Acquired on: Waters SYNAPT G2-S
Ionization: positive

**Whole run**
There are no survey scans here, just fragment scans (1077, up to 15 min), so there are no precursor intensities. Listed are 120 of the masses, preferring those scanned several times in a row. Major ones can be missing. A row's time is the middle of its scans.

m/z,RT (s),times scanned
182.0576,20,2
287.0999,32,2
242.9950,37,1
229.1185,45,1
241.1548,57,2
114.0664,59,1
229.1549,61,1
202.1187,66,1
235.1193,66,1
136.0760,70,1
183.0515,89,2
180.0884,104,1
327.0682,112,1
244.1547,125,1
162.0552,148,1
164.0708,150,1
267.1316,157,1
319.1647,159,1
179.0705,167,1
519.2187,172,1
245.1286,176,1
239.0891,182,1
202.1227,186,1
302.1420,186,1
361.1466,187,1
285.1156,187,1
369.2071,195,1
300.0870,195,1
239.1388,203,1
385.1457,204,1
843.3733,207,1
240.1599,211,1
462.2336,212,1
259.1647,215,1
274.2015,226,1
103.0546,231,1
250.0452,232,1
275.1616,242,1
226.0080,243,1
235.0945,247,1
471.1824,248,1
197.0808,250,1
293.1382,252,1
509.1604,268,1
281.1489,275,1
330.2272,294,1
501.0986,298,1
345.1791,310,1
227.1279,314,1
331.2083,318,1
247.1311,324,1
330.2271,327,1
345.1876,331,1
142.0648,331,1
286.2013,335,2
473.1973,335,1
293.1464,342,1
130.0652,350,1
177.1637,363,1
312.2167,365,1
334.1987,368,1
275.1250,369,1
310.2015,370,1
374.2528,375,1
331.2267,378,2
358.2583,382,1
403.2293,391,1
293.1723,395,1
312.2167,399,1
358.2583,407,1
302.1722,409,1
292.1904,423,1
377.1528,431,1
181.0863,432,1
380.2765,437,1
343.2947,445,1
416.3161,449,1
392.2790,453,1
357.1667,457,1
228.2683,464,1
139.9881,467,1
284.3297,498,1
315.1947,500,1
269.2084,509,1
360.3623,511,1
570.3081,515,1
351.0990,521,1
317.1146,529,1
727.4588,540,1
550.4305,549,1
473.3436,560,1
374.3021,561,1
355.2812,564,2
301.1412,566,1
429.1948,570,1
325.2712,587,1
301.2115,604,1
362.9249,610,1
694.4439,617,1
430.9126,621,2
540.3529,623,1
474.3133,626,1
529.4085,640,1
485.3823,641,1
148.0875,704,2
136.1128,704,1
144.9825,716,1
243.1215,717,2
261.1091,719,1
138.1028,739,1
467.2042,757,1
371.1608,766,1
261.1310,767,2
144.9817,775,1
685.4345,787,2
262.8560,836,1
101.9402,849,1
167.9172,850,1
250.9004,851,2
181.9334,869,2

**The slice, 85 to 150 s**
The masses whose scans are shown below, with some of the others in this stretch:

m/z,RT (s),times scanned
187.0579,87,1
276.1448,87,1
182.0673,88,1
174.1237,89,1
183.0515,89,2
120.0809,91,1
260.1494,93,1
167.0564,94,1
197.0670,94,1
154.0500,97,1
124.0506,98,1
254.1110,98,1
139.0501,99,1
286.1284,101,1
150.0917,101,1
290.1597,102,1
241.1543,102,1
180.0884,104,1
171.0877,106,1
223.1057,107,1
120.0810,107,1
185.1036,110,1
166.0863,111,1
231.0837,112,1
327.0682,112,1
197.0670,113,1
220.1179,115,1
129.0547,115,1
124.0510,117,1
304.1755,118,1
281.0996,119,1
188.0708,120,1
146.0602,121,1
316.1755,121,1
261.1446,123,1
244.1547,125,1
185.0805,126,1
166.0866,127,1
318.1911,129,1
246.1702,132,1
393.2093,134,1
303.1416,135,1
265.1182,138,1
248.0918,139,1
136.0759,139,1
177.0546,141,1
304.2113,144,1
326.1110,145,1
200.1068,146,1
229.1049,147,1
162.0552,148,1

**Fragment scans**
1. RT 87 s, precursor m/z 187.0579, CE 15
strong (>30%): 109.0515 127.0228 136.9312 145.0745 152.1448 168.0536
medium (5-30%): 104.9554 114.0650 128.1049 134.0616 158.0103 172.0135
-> Fragments with one fitting formula: 114.0650 C4H8N3O+.

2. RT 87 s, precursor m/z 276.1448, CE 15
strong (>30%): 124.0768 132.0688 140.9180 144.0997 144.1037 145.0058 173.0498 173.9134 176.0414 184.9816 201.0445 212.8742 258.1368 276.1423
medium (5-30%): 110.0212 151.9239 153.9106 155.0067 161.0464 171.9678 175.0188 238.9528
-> Mass differences fit C5H8O4 to 144.1037. Fragments with one fitting formula: 124.0768 C7H10NO+.

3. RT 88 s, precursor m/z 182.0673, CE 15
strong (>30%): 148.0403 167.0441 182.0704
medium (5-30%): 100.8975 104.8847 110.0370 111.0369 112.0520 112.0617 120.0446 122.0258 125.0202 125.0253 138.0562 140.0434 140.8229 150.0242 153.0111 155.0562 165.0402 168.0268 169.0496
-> Composition C6H8N5O2+; not identified further. This scan alone may not settle the call.

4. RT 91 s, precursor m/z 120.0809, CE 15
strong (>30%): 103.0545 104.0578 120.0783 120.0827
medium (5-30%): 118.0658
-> Composition C8H10N+; not identified further. Confidence 1.00.
Peaks: 103.0545 C8H7+ (NH3 lost)

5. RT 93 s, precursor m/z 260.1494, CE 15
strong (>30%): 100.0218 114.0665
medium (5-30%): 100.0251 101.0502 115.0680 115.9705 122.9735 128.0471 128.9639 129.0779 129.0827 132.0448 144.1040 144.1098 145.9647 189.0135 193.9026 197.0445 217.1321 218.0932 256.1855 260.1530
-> Unassigned.

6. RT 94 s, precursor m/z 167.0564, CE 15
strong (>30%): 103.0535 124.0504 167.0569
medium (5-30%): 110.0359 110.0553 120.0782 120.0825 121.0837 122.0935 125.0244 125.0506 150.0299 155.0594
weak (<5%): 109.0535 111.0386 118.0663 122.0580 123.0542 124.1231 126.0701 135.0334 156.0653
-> Ion C6H7N4O2+, likely [M+H]+ of C6H6N4O2; structure open. This scan alone may not settle the call. Confidence 0.93.
Peaks: 110.0359 C4H4N3O+ (C2H3NO lost) | 124.0504 C5H6N3O+ (HNCO lost) | 150.0299 C6H4N3O2+ (NH3 lost) | 167.0569 precursor
Structure candidates for C6H6N4O2 [M+H]+, most likely first: 3-Methylxanthine, Cn1c(=O)[nH]c(=O)c2[nH]cnc21 0.16 | 7-methylxanthine, Cn1cnc2nc(O)nc(O)c21 0.08 | 1-Methylxanthine, Cn1c(=O)[nH]c2nc[nH]c2c1=O 0.06 | 2-methoxy-1,7-dihydropurin-6-one, COc1nc2nc[nH]c2c(=O)[nH]1 0.03 | other 0.67

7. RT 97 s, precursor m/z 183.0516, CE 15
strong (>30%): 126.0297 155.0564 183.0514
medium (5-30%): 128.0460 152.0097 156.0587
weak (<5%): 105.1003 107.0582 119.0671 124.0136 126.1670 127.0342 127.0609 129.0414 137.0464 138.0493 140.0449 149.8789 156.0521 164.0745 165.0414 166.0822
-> Ion C6H7N4O3+, likely [M+H]+ of C6H6N4O3; structure open. Confidence 0.99. Class: Imidazopyrimidines.
Peaks: 126.0297 C4H4N3O2+ (C2H3NO lost) | 128.0460 C4H6N3O2+ (C2HNO lost) | 155.0564 C5H7N4O2+ (CO lost) | 183.0514 precursor
Structure candidates for C6H6N4O3 [M+H]+, most likely first: 1-methyluric acid, Cn1c(=O)[nH]c2[nH]c(=O)[nH]c2c1=O 0.37 | 3-methyl-4,9-dihydropurine-2,6,8-trione, CN1C(=O)NC(=O)C2=NC(=O)NC21 0.28 | CN1C(=O)NC(=N)C(=NC=O)C1=O 0.17 | 2-methoxy-7,9-dihydro-1H-purine-6,8-dione, COc1nc2[nH]c(=O)[nH]c2c(=O)[nH]1 0.08 | other 0.10

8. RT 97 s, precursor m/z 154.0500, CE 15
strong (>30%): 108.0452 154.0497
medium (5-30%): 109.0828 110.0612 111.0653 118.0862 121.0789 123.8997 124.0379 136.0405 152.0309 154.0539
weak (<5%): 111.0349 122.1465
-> Mass differences fit H2O to 136.0405, CO2 to 110.0612, CH2O2 to 108.0452. Fragments with one fitting formula: 110.0612 C6H8NO+.

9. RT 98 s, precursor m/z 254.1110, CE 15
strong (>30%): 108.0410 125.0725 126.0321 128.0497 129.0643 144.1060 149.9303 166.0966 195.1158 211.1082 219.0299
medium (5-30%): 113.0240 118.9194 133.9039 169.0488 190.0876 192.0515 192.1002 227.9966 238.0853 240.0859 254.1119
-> Fragments with one fitting formula: 125.0725 C6H9N2O+, 113.0240 C5H5O3+.

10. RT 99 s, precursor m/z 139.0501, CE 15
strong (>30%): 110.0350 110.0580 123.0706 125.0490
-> Best ion formula, uncertain: C6H7N2O2+. This scan alone may not settle the call. Much of the strong signal is not assigned to this ion.

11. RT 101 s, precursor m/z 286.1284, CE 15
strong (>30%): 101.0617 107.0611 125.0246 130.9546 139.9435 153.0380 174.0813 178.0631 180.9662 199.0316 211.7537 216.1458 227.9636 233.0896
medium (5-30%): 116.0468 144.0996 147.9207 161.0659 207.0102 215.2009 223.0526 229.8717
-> Best ion formula, uncertain: C13H20NO6+. This scan alone may not settle the call. Much of the strong signal is not assigned to this ion.

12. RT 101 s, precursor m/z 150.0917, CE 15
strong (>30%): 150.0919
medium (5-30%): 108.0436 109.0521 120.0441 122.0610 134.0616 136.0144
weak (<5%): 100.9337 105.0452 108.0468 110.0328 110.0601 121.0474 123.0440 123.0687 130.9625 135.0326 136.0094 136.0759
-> Best ion formula, uncertain: C9H12NO+. Confidence 0.81.
Peaks: 108.0436 C6H6NO+ (C3H6 lost) | 110.0601 C6H8NO+ (C3H4 lost) | 120.0441 C7H6NO+ (C2H6 lost) | 122.0610 C7H8NO+ (C2H4 lost) | 136.0759 C8H10NO+ (CH2 lost) | 150.0919 precursor

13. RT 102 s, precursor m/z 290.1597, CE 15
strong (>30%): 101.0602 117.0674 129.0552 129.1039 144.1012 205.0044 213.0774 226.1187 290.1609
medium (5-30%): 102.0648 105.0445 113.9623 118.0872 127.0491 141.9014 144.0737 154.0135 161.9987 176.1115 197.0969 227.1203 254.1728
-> Best ion formula, uncertain: C13H24NO6+. This scan alone may not settle the call.

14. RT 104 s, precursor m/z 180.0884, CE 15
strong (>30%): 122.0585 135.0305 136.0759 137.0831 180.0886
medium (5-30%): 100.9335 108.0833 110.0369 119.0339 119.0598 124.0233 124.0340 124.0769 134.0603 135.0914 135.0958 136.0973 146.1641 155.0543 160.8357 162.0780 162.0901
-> Ion C7H10N5O+, likely [M+H]+ of C7H9N5O; structure open.

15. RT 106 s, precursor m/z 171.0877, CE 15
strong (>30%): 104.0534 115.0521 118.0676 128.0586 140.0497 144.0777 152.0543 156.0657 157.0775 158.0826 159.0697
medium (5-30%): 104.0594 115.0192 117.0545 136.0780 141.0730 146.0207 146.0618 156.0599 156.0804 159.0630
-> Best ion formula, uncertain: C6H11N4O2+. This scan alone may not settle the call. Much of the strong signal is not assigned to this ion.

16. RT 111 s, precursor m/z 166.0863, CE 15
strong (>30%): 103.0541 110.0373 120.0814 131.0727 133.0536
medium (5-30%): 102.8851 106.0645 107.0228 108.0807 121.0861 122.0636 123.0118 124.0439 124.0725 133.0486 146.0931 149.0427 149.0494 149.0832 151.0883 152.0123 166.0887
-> Composition C9H12NO2+; not identified further. Confidence 0.99.
Peaks: 103.0541 C8H7+ (CH5NO2 lost) | 106.0645 C7H8N+ (C2H4O2 lost) | 108.0807 C7H10N+ (C2H2O2 lost) | 120.0814 C8H10N+ (CH2O2 lost)
Structure candidates for C9H11NO2 [M+H]+, most likely first: Phenylalanine, NC(Cc1ccccc1)C(=O)O 0.25 | phenyl-Alanine, CC(Nc1ccccc1)C(=O)O 0.03 | other 0.72

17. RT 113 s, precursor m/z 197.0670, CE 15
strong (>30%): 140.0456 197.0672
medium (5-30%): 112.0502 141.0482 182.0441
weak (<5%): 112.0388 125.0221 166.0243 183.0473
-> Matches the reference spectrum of 1,7-dimethyluric acid. Formula C7H8N4O3, ion [M+H]+, structure Cn1c(=O)[nH]c2[nH]c(=O)n(C)c2c1=O. Compound class: Imidazopyrimidines.
Peaks: 112.0502 C4H6N3O+ (C3H3NO2 lost) | 140.0456 C5H6N3O2+ (C2H3NO lost) | 166.0243 C6H4N3O3+ (CH5N lost) | 197.0672 precursor

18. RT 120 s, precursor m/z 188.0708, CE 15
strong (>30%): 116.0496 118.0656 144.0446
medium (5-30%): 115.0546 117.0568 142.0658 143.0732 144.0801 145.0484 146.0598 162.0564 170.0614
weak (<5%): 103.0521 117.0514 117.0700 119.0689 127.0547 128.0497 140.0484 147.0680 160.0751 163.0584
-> Level 3: related to the [M+H]+ ion of Methyl indole-3-carboxylate, COC(=O)c1c[nH]c2ccccc12, with +C (+12.0000 Da). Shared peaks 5, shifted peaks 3. Formula C11H9NO2, [M+H]+. The formula is firmer than the structure.
Peaks: 116.0496 C8H6N+ (C3H4O2 lost) | 117.0700 C9H9+ (C2HNO2 lost) | 118.0656 C8H8N+ (C3H2O2 lost) | 128.0497 C9H6N+ (C2H4O2 lost) | 144.0446 C9H6NO+ (C2H4O lost) | 144.0801 C10H10N+ (CO2 lost) | 146.0598 C9H8NO+ (C2H2O lost) | 162.0564 C9H8NO2+ (C2H2 lost)

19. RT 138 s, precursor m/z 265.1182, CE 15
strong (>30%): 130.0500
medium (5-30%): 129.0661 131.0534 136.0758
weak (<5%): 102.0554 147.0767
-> [M+H]+ of C13H16N2O4: Phenylacetylglutamine, NC(=O)CCC(NC(=O)Cc1ccccc1)C(=O)O. Confidence 0.94. Class: Carboxylic acids and derivatives.
Peaks: 129.0661 C5H9N2O2+ | 130.0500 C5H8NO3+ (*C(CCC(N)=O)C(=O)O) | 136.0758 C8H10NO+ (*NC(=O)Cc1ccccc1)
Structure candidates for C13H16N2O4 [M+H]+, most likely first: Phenylacetylglutamine, NC(=O)CCC(NC(=O)Cc1ccccc1)C(=O)O 0.94 | other 0.06

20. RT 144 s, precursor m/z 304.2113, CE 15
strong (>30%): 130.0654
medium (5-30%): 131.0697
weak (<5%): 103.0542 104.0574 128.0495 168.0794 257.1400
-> Candidate ion formulas, none certain: C15H30NO5+ 0.81. If C15H30NO5+: assigned ions: 130.0654 C9H8N+, 103.0542 C8H7+.

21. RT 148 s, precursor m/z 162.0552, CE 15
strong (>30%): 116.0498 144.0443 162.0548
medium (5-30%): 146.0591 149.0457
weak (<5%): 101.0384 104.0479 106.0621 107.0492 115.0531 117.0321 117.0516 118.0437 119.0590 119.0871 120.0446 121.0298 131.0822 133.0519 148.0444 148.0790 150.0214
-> Composition C9H8NO2+; not identified further. Confidence 1.00.
Peaks: 116.0498 C8H6N+ (CH2O2 lost) | 144.0443 C9H6NO+ (H2O lost) | 162.0548 precursor

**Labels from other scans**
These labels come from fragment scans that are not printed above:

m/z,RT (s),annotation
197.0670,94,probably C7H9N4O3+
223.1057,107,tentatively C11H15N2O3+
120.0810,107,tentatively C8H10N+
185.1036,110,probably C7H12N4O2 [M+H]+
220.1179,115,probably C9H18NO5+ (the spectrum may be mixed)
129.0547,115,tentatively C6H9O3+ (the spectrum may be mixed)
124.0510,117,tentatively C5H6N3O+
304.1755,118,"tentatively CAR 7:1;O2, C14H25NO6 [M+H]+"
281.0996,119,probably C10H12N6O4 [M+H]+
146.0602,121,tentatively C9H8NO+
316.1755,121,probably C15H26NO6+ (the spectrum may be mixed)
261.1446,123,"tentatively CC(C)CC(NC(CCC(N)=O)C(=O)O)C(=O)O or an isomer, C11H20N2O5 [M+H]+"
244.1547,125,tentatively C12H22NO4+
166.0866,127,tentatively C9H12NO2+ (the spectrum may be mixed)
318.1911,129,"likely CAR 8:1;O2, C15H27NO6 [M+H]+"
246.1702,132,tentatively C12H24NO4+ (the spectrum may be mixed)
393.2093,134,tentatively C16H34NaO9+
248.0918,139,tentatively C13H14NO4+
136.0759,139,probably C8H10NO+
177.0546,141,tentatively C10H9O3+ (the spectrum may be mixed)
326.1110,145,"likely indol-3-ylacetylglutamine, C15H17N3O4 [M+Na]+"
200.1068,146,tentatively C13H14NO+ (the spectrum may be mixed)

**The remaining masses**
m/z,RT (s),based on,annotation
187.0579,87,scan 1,unassigned
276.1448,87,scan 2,unassigned
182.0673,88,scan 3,probably C6H8N5O2+
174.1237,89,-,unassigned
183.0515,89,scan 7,probably C6H6N4O3 [M+H]+
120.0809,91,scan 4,C8H10N+
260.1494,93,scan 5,unassigned
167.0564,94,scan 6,probably C6H6N4O2 [M+H]+
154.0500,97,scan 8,unassigned
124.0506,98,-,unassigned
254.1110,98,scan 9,unassigned
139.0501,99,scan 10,tentatively C6H7N2O2+ (the spectrum may be mixed)
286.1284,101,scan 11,tentatively C13H20NO6+ (the spectrum may be mixed)
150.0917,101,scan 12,tentatively C9H12NO+
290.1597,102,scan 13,tentatively C13H24NO6+
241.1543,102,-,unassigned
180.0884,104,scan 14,probably C7H9N5O [M+H]+
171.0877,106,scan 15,tentatively C6H11N4O2+ (the spectrum may be mixed)
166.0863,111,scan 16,C9H12NO2+
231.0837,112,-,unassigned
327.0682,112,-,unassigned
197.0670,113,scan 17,"putatively 1,7-dimethyluric acid, C7H8N4O3 [M+H]+"
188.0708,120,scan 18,probably C11H9NO2 [M+H]+
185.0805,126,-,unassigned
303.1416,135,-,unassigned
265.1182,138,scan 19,"Phenylacetylglutamine, C13H16N2O4 [M+H]+"
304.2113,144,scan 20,unassigned
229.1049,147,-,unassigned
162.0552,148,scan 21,C9H8NO2+